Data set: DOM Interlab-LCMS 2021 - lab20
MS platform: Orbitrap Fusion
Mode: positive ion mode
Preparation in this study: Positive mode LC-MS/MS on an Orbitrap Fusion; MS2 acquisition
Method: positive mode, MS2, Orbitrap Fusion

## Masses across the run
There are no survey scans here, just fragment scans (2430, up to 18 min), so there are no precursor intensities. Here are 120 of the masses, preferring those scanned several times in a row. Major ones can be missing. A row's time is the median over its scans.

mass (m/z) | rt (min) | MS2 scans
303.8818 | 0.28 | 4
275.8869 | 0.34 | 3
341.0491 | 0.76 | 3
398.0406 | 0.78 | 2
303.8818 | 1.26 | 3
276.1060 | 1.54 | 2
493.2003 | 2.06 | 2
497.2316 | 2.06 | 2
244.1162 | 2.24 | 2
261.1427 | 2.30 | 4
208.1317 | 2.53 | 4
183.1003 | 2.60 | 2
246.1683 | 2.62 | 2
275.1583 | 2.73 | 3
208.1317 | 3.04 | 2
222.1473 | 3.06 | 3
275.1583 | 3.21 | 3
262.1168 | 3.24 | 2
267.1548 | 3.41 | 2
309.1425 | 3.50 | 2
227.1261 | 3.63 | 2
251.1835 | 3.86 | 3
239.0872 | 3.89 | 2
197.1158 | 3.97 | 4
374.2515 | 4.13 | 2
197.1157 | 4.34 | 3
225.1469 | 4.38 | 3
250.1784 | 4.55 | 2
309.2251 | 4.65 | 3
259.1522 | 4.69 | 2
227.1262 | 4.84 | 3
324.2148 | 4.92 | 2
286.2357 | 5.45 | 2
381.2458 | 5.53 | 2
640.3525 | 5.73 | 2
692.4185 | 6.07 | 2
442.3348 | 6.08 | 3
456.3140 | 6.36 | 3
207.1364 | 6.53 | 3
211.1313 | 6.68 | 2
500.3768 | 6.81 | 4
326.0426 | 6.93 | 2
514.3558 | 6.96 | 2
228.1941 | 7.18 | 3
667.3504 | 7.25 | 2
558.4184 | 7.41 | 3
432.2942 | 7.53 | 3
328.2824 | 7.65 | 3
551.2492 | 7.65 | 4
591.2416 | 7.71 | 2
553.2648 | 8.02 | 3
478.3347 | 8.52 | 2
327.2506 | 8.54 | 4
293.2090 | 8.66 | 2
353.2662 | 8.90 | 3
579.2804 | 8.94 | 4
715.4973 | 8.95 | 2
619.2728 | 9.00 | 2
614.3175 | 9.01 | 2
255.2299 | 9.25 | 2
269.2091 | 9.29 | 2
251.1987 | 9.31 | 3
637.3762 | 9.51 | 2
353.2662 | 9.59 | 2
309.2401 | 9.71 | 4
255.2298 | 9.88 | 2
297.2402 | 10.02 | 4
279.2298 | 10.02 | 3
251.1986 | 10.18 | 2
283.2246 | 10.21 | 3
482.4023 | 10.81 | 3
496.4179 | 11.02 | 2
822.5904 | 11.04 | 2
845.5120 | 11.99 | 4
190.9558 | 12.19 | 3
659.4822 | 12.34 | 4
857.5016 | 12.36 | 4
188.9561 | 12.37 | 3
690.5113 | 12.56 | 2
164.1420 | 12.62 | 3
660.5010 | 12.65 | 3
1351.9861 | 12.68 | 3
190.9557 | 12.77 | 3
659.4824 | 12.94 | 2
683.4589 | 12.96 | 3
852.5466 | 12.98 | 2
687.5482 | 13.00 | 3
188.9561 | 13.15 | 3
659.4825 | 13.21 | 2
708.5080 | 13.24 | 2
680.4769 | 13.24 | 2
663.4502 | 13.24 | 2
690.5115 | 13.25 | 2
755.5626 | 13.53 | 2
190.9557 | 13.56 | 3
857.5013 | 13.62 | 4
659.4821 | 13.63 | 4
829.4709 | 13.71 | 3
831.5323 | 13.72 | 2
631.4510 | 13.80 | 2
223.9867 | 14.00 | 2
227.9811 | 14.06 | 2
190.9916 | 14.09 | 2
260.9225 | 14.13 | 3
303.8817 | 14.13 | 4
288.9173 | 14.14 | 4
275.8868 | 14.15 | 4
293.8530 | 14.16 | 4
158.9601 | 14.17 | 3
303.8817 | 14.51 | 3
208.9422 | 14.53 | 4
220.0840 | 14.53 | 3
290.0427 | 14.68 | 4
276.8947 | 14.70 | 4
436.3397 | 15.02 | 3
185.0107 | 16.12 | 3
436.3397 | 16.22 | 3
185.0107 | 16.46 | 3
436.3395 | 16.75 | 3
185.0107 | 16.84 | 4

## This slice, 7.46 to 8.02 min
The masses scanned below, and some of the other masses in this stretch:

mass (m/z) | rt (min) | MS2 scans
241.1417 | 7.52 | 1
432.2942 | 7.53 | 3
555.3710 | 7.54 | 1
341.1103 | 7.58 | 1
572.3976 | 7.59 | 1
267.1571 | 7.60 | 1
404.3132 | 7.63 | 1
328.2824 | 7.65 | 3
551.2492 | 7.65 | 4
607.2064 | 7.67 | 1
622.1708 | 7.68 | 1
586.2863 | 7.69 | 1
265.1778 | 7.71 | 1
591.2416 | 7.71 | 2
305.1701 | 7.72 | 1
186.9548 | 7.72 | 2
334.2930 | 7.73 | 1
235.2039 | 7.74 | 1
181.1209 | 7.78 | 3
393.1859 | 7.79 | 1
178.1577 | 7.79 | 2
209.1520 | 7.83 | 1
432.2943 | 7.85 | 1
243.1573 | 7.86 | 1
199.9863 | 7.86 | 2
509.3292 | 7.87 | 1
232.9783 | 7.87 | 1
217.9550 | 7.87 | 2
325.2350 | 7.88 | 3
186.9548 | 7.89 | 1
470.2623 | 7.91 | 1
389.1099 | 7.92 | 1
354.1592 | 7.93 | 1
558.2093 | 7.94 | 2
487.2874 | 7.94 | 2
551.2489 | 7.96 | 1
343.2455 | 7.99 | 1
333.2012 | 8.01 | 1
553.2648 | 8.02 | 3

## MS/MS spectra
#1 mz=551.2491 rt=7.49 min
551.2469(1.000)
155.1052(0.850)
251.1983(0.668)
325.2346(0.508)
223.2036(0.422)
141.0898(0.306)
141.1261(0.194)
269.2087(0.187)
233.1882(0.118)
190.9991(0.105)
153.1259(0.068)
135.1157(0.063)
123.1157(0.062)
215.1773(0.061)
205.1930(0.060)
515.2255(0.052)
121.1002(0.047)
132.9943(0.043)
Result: Fragments with one fitting formula: 155.1052 C9H15O2+, 153.1259 C10H17O+, 141.1261 C9H17O+, 141.0898 C8H13O2+, 135.1157 C10H15+, 123.1157 C9H15+, 121.1002 C9H13+. Ranked ion formulas (unconfirmed): C26H39N4O7S+ 0.50. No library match.

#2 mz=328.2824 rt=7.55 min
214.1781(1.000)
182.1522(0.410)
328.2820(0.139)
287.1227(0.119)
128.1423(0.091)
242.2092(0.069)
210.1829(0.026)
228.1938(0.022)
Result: Ion formula C19H38NO3+; adduct and structure open. Confidence 0.97.
Fragment ions: 128.1423: C8H18N+; 182.1522: C11H20NO+ (loss of C8H18O2); 214.1781: C12H24NO2+ (loss of C7H14O); 242.2092: C14H28NO2+ (loss of C5H10O); 328.2820: precursor

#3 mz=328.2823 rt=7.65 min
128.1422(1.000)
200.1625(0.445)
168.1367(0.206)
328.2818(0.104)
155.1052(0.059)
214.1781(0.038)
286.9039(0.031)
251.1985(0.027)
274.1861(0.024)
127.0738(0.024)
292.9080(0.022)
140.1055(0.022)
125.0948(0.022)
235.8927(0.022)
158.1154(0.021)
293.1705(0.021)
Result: Ion formula C19H38NO3+; adduct and structure open. Confidence 0.98.
Fragment ions: 128.1422: C8H18N+; 155.1052: C9H15O2+ (loss of C10H23NO); 168.1367: C10H18NO+ (loss of C9H20O2); 200.1625: C11H22NO2+ (loss of C8H16O); 328.2818: precursor

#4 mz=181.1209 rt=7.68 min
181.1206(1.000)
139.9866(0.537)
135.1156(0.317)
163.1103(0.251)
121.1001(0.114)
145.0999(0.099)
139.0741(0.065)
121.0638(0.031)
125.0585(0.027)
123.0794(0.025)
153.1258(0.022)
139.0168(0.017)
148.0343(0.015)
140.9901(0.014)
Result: Ion formula C11H17O2+; adduct and structure open. Confidence 1.00.
Fragment ions: 121.0638: C8H9O+ (loss of C3H8O); 121.1001: C9H13+ (loss of C2H4O2); 123.0794: C8H11O+ (loss of C3H6O); 125.0585: C7H9O2+ (loss of C4H8); 135.1156: C10H15+ (loss of CH2O2); 139.0741: C8H11O2+ (loss of C3H6); 145.0999: C11H13+ (loss of 2 H2O); 153.1258: C10H17O+ (loss of CO); 163.1103: C11H15O+ (loss of H2O); 181.1206: precursor

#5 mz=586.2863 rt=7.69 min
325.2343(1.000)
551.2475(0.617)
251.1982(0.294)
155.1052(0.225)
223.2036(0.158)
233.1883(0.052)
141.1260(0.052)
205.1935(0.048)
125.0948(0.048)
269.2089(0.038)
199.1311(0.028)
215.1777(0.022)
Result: Tentative composition C25H48NO12S+. Confidence 0.53.
Fragment ions: 125.0948: C8H13O+; 141.1260: C9H17O+; 155.1052: C9H15O2+; 205.1935: C15H25+; 223.2036: C15H27O+; 233.1883: C16H25O+; 251.1982: C16H27O2+; 325.2343: C19H33O4+; 551.2475: C25H43O11S+ (loss of H2O + NH3)

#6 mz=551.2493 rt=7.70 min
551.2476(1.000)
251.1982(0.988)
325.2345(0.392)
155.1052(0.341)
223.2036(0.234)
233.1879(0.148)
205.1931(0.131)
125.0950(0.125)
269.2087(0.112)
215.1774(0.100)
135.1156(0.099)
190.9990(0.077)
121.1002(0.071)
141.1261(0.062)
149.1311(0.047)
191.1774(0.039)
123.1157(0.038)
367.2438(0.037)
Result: The ion is best explained as C23H37F2N4O9+.
Fragment ions: 121.1002: C9H13+; 125.0950: C8H13O+; 135.1156: C10H15+; 141.1261: C9H17O+; 149.1311: C11H17+; 155.1052: C9H15O2+; 205.1931: C15H25+; 215.1774: C16H23+; 223.2036: C15H27O+; 233.1879: C16H25O+; 251.1982: C16H27O2+; 269.2087: C16H29O3+; 325.2345: C19H33O4+; 551.2476: precursor

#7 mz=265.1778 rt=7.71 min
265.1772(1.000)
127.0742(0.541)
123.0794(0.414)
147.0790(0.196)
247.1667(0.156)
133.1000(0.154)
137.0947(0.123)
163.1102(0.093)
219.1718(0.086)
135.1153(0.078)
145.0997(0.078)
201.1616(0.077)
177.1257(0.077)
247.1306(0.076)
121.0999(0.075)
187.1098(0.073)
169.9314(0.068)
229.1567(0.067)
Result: Ion formula C16H25O3+; adduct and structure open. Confidence 1.00.
Fragment ions: 121.0999: C9H13+ (loss of C7H12O3); 123.0794: C8H11O+ (loss of C8H14O2); 127.0742: C7H11O2+ (loss of C9H14O); 133.1000: C10H13+ (loss of C6H12O3); 135.1153: C10H15+ (loss of C6H10O3); 137.0947: C9H13O+ (loss of C7H12O2); 145.0997: C11H13+ (loss of C5H12O3); 147.0790: C10H11O+ (loss of C6H14O2); 163.1102: C11H15O+ (loss of C5H10O2); 177.1257: C12H17O+ (loss of C4H8O2); 187.1098: C13H15O+; 201.1616: C15H21+ (loss of CH2O2 + H2O); 219.1718: C15H23O+ (loss of CH2O2); 229.1567: C16H21O+ (loss of 2 H2O); 247.1667: C16H23O2+ (loss of H2O); 265.1772: precursor

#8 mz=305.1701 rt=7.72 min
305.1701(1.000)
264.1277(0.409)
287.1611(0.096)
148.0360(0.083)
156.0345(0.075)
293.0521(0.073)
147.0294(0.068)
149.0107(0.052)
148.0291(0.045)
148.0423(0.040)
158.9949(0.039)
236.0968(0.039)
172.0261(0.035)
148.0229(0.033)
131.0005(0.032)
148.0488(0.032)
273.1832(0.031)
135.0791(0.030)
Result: Fragments with one fitting formula: 148.0488 C7H6N3O+, 135.0791 C9H11O+. No formula scored well. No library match.

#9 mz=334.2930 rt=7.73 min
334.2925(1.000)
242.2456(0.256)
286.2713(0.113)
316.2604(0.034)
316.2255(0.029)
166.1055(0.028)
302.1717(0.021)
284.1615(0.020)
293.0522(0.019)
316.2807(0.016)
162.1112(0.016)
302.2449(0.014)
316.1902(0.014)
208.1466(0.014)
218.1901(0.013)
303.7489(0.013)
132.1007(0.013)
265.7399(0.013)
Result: Ranked ion formulas (unconfirmed): C18H40NO4+ 0.82. Top candidate: [M+H]+ of C18H39NO4. Assuming C18H40NO4+: fragment formulas: 286.2713 C17H36NO2+, 242.2456 C15H32NO+, 166.1055 C6H16NO4+, 162.1112 C7H16NO3+, 132.1007 C6H14NO2+. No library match.

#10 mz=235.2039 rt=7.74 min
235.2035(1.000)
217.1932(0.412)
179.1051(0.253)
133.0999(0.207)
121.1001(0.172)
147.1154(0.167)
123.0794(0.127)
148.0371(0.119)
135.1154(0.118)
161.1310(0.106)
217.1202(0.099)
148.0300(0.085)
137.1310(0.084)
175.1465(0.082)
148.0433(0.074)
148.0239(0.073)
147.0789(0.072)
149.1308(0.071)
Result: Ion formula C16H27O+; adduct and structure open. Confidence 0.98.
Possible structures for C16H26O [M+H]+ (probability): CC1CC(C)(C)C2=C(CC3(C)OC3C2)C1(C)C, p=0.10; other, p=0.90
Fragment ions: 121.1001: C9H13+ (loss of C7H14O); 123.0794: C8H11O+ (loss of C8H16); 133.0999: C10H13+ (loss of C6H14O); 135.1154: C10H15+ (loss of C6H12O); 137.1310: C10H17+ (loss of C6H10O); 147.1154: C11H15+ (loss of C5H12O); 149.1308: C11H17+ (loss of C5H10O); 161.1310: C12H17+ (loss of C4H10O); 175.1465: C13H19+ (loss of C3H8O); 217.1932: C16H25+ (loss of H2O); 235.2035: precursor

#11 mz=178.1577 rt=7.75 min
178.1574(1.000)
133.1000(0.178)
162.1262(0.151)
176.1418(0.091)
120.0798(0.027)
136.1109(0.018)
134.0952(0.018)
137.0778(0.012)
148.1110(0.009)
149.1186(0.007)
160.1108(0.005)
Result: Likely formula C12H19N ([M+H]+, ion C12H20N+). Confidence 0.98. Likely class: Benzene and substituted derivatives.
Possible structures for C12H19N [M+H]+ (probability): 2,6-Diisopropylaniline, CC(C)c1cccc(C(C)C)c1N, p=0.31; other, p=0.69
Fragment ions: 120.0798: C8H10N+ (loss of C4H10); 133.1000: C10H13+ (loss of C2H7N); 134.0952: C9H12N+ (loss of C3H8); 136.1109: C9H14N+ (loss of C3H6); 148.1110: C10H14N+ (loss of C2H6); 162.1262: C11H16N+ (loss of CH4); 178.1574: precursor

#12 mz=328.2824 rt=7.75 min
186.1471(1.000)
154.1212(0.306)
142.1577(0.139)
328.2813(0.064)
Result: Tentative composition C19H38NO3+. Confidence 0.88.
Fragment ions: 142.1577: C9H20N+ (loss of C10H18O3); 154.1212: C9H16NO+ (loss of C10H22O2); 186.1471: C10H20NO2+ (loss of C9H18O); 328.2813: precursor

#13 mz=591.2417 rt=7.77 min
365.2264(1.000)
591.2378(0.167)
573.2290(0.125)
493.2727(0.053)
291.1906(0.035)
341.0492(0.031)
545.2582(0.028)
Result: Ranked ion formulas (unconfirmed): C25H46NaO10P2+ 0.42. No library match.

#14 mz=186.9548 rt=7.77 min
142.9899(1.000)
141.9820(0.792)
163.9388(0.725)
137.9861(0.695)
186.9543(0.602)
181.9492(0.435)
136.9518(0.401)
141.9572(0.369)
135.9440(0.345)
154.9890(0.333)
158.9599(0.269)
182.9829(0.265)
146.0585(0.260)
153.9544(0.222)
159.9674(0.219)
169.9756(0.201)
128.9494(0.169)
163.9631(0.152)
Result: Reads as inorganic or metal-containing ion. Confidence 0.80.

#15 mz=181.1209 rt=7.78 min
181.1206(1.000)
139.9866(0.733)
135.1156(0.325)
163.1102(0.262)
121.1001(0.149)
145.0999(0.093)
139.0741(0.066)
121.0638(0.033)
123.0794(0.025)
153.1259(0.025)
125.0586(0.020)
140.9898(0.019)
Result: Ion formula C11H17O2+; adduct and structure open. Confidence 1.00.
Fragment ions: 121.0638: C8H9O+ (loss of C3H8O); 121.1001: C9H13+ (loss of C2H4O2); 135.1156: C10H15+ (loss of CH2O2); 139.0741: C8H11O2+ (loss of C3H6); 145.0999: C11H13+ (loss of 2 H2O); 163.1102: C11H15O+ (loss of H2O); 181.1206: precursor

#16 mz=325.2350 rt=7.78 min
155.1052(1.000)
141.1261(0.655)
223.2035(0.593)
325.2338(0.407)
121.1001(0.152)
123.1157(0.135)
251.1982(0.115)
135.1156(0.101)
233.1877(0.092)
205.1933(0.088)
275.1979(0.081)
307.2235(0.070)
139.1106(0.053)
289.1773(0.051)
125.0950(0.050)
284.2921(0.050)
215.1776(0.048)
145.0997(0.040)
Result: Tentative composition C19H33O4+. Confidence 0.79.
Fragment ions: 121.1001: C9H13+; 123.1157: C9H15+; 125.0950: C8H13O+; 135.1156: C10H15+ (loss of C9H18O4); 139.1106: C9H15O+ (loss of C10H18O3); 141.1261: C9H17O+ (loss of C10H16O3); 145.0997: C11H13+; 155.1052: C9H15O2+ (loss of C10H18O2); 205.1933: C15H25+ (loss of C4H8O4); 215.1776: C16H23+; 223.2035: C15H27O+ (loss of C4H6O3); 233.1877: C16H25O+ (loss of C3H8O3); 251.1982: C16H27O2+ (loss of C3H6O2); 275.1979: C18H27O2+; 307.2235: C19H31O3+ (loss of H2O); 325.2338: precursor

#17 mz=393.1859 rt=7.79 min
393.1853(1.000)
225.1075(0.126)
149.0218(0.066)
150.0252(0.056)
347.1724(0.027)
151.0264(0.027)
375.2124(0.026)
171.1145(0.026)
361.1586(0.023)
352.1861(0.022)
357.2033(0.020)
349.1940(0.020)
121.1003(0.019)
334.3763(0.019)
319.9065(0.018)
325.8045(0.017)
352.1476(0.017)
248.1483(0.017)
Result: Mass differences fit CH4O to 361.1586. Fragments with one fitting formula: 121.1003 C9H13+. No formula scored well. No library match.

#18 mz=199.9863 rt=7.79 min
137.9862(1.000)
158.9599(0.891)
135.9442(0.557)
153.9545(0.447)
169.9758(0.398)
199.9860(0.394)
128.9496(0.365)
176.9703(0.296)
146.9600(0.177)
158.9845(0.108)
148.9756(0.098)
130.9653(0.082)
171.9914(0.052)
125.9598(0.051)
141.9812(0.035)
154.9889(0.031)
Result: Reads as inorganic or metal-containing ion. Confidence 0.80.

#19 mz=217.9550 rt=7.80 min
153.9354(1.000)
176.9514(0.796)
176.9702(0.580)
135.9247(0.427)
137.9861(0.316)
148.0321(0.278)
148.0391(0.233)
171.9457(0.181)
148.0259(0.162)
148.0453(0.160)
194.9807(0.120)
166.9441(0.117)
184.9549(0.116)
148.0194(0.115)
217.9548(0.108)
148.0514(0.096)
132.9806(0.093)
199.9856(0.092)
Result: Reads as inorganic or metal-containing ion. Confidence 0.80.

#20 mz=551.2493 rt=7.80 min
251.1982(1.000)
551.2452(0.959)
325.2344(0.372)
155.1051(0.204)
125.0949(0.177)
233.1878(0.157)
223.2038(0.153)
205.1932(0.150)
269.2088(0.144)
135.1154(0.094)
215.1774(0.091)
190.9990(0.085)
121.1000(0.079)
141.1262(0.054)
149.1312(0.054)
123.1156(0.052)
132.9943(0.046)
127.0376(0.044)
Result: Level 4: C23H36F2N4O9 | [M+H]+.
Fragment ions: 121.1000: C9H13+; 123.1156: C9H15+; 125.0949: C8H13O+; 127.0376: C6H7O3+; 135.1154: C10H15+; 141.1262: C9H17O+; 149.1312: C11H17+; 155.1051: C9H15O2+; 205.1932: C15H25+; 215.1774: C16H23+; 223.2038: C15H27O+; 233.1878: C16H25O+; 251.1982: C16H27O2+; 269.2088: C16H29O3+; 325.2344: C19H33O4+; 551.2452: precursor

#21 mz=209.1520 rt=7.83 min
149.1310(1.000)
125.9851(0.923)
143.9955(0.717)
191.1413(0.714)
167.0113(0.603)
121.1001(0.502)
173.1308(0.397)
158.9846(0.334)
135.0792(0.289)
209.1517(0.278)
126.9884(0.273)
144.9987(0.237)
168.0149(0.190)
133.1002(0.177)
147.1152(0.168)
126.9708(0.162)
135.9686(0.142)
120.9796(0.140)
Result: Likely formula C13H20O2 ([M+H]+, ion C13H21O2+).

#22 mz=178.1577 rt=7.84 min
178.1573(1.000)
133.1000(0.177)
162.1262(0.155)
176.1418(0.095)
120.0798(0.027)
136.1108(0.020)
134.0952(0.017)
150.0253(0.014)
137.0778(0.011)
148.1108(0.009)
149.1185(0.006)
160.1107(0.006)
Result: Likely formula C12H19N ([M+H]+, ion C12H20N+). Confidence 0.98. Likely class: Benzene and substituted derivatives.
Possible structures for C12H19N [M+H]+ (probability): 2,6-Diisopropylaniline, CC(C)c1cccc(C(C)C)c1N, p=0.31; other, p=0.69
Fragment ions: 120.0798: C8H10N+ (loss of C4H10); 133.1000: C10H13+ (loss of C2H7N); 134.0952: C9H12N+ (loss of C3H8); 136.1108: C9H14N+ (loss of C3H6); 148.1108: C10H14N+ (loss of C2H6); 162.1262: C11H16N+ (loss of CH4); 178.1573: precursor

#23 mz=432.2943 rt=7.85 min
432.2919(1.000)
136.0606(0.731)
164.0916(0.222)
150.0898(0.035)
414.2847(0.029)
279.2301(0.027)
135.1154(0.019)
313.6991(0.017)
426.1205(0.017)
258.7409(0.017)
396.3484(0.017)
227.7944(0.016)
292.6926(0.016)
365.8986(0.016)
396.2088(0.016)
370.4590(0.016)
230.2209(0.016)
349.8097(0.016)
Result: Likely formula C23H37N5O3 ([M+H]+, ion C23H38N5O3+). Confidence 0.86.
Possible structures for C23H37N5O3 [M+H]+ (probability): O=C(O)CCCCCCCCCCCCCCCCC(=O)Nc1ncnc2nc[nH]c12 (in silico), p=0.14; 10-(6-aminopurin-9-yl)-8-oxooctadecanoic acid, CCCCCCCCC(CC(=O)CCCCCCC(=O)O)n1cnc2c(N)ncnc21, p=0.11; 9-(6-aminopurin-9-yl)-8-oxooctadecanoic acid, CCCCCCCCCC(C(=O)CCCCCCC(=O)O)n1cnc2c(N)ncnc21, p=0.07; other, p=0.68
Fragment ions: 136.0606: C5H6N5+; 150.0898: C9H12NO+; 164.0916: C7H10N5+; 432.2919: precursor

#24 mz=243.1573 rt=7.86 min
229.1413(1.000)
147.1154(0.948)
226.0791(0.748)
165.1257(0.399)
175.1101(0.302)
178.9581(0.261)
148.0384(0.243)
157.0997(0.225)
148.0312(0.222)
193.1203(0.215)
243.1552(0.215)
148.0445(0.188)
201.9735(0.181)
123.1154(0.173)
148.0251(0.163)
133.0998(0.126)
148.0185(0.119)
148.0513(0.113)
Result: Tentative composition C13H23O4+. Confidence 0.79.
Fragment ions: 123.1154: C9H15+ (loss of C4H8O4); 133.0998: C10H13+; 147.1154: C11H15+; 157.0997: C12H13+; 165.1257: C11H17O+ (loss of C2H6O3); 175.1101: C12H15O+; 193.1203: C12H17O2+; 229.1413: C12H21O4+ (loss of CH2); 243.1552: precursor

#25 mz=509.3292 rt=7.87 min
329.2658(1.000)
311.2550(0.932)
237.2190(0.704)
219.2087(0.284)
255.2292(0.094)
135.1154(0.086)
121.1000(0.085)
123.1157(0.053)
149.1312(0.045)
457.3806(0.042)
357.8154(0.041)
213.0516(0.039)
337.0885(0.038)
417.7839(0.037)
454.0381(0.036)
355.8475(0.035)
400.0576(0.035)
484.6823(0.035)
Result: Likely formula C25H48O10 ([M+H]+, ion C25H49O10+). Confidence 0.96.
Fragment ions: 121.1000: C9H13+; 123.1157: C9H15+; 135.1154: C10H15+; 149.1312: C11H17+; 219.2087: C16H27+; 237.2190: C16H29O+; 255.2292: C16H31O2+; 311.2550: C19H35O3+ (loss of C6H14O7); 329.2658: C19H37O4+ (loss of C6H12O6)

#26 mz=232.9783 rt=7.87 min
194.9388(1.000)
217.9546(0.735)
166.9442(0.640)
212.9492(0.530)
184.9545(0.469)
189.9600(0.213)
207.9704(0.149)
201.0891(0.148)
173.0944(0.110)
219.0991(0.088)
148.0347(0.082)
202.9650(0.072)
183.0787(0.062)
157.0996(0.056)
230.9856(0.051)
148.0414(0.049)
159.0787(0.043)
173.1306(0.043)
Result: Reads as inorganic or metal-containing ion. Confidence 0.80.

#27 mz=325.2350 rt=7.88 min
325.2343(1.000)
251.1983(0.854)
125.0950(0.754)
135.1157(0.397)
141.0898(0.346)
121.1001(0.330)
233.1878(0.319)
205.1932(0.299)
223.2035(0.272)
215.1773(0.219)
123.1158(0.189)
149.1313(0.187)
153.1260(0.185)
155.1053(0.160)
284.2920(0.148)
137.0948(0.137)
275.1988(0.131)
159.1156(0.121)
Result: Tentative composition C19H33O4+. Confidence 0.84.
Fragment ions: 121.1001: C9H13+; 123.1158: C9H15+; 125.0950: C8H13O+; 135.1157: C10H15+ (loss of C9H18O4); 137.0948: C9H13O+ (loss of C10H20O3); 141.0898: C8H13O2+ (loss of C11H20O2); 149.1313: C11H17+ (loss of C8H16O4); 153.1260: C10H17O+ (loss of C9H16O3); 155.1053: C9H15O2+ (loss of C10H18O2); 159.1156: C12H15+; 205.1932: C15H25+ (loss of C4H8O4); 215.1773: C16H23+; 223.2035: C15H27O+ (loss of C4H6O3); 233.1878: C16H25O+ (loss of C3H8O3); 251.1983: C16H27O2+ (loss of C3H6O2); 275.1988: C18H27O2+; 325.2343: precursor

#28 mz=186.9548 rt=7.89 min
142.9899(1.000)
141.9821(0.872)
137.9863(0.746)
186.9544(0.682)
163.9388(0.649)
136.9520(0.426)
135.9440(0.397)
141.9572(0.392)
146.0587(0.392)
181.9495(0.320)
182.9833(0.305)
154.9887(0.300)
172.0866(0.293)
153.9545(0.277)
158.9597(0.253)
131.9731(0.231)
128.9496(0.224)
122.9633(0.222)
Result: Reads as inorganic or metal-containing ion. Confidence 0.80.

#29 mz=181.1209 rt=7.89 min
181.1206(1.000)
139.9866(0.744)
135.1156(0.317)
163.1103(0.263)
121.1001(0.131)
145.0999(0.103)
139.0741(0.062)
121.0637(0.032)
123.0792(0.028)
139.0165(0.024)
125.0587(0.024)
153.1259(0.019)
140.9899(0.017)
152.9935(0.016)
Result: Ion formula C11H17O2+; adduct and structure open. Confidence 1.00.
Fragment ions: 121.0637: C8H9O+ (loss of C3H8O); 121.1001: C9H13+ (loss of C2H4O2); 135.1156: C10H15+ (loss of CH2O2); 139.0741: C8H11O2+ (loss of C3H6); 145.0999: C11H13+ (loss of 2 H2O); 163.1103: C11H15O+ (loss of H2O); 181.1206: precursor

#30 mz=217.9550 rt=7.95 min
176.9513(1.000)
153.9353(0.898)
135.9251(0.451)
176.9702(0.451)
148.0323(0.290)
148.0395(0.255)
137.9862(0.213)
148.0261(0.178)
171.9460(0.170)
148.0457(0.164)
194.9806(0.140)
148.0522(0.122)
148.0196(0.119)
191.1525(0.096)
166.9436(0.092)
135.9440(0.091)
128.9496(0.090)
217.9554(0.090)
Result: Reads as inorganic or metal-containing ion. Confidence 0.80.

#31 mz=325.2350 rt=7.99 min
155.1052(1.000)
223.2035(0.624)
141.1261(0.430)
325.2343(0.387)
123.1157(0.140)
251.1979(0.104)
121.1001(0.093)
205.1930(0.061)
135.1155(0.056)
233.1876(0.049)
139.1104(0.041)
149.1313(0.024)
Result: Tentative composition C19H33O4+. Confidence 0.79.
Fragment ions: 121.1001: C9H13+; 123.1157: C9H15+; 135.1155: C10H15+ (loss of C9H18O4); 139.1104: C9H15O+ (loss of C10H18O3); 141.1261: C9H17O+ (loss of C10H16O3); 155.1052: C9H15O2+ (loss of C10H18O2); 205.1930: C15H25+ (loss of C4H8O4); 223.2035: C15H27O+ (loss of C4H6O3); 233.1876: C16H25O+ (loss of C3H8O3); 251.1979: C16H27O2+ (loss of C3H6O2); 325.2343: precursor

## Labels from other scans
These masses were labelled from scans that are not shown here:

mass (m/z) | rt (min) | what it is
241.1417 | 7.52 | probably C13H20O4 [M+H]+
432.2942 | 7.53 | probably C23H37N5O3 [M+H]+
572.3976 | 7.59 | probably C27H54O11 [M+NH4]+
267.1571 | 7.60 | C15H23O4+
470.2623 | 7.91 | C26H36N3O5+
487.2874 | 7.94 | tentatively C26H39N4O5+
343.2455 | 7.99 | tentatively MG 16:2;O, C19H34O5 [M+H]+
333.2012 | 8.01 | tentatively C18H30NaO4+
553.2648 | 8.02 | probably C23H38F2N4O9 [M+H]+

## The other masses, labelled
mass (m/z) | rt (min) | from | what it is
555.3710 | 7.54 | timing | probably [M+H]+ of the molecule that gives 572.3976 (C27H54O11)
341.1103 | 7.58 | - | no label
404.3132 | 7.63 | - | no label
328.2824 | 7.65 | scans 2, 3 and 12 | C19H38NO3+
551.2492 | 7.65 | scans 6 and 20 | probably C23H36F2N4O9 [M+H]+
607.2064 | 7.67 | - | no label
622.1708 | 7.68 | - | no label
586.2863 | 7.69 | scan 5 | tentatively C25H48NO12S+
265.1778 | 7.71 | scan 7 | C16H25O3+
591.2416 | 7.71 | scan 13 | no label
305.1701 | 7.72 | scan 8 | no label
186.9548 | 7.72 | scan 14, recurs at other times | probably an inorganic or metal-containing ion (perhaps background, or a peak's tail)
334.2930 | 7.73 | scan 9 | no label
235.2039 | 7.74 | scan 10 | C16H27O+
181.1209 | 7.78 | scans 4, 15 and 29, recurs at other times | C11H17O2+ (perhaps background, or a peak's tail)
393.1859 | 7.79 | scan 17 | no label
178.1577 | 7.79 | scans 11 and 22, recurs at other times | probably C12H19N [M+H]+ (perhaps background, or a peak's tail)
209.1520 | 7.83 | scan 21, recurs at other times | probably C13H20O2 [M+H]+ (perhaps background, or a peak's tail)
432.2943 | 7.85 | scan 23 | probably C23H37N5O3 [M+H]+
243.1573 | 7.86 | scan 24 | tentatively C13H23O4+
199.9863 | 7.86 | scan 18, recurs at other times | probably an inorganic or metal-containing ion (perhaps background, or a peak's tail)
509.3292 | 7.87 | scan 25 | probably C25H48O10 [M+H]+
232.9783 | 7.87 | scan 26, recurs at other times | probably an inorganic or metal-containing ion (perhaps background, or a peak's tail)
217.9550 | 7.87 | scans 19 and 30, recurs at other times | probably an inorganic or metal-containing ion (perhaps background, or a peak's tail)
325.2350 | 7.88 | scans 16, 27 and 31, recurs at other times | tentatively C19H33O4+ (perhaps background, or a peak's tail)
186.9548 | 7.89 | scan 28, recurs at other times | probably an inorganic or metal-containing ion (perhaps background, or a peak's tail)
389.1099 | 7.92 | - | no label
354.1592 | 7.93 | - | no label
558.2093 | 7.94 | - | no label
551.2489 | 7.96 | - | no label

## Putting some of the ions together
- At 7.59 min, 2 masses probably come from one molecule, C27H54O11: 572.3976 [M+NH4]+ and 555.3710 [M+H]+.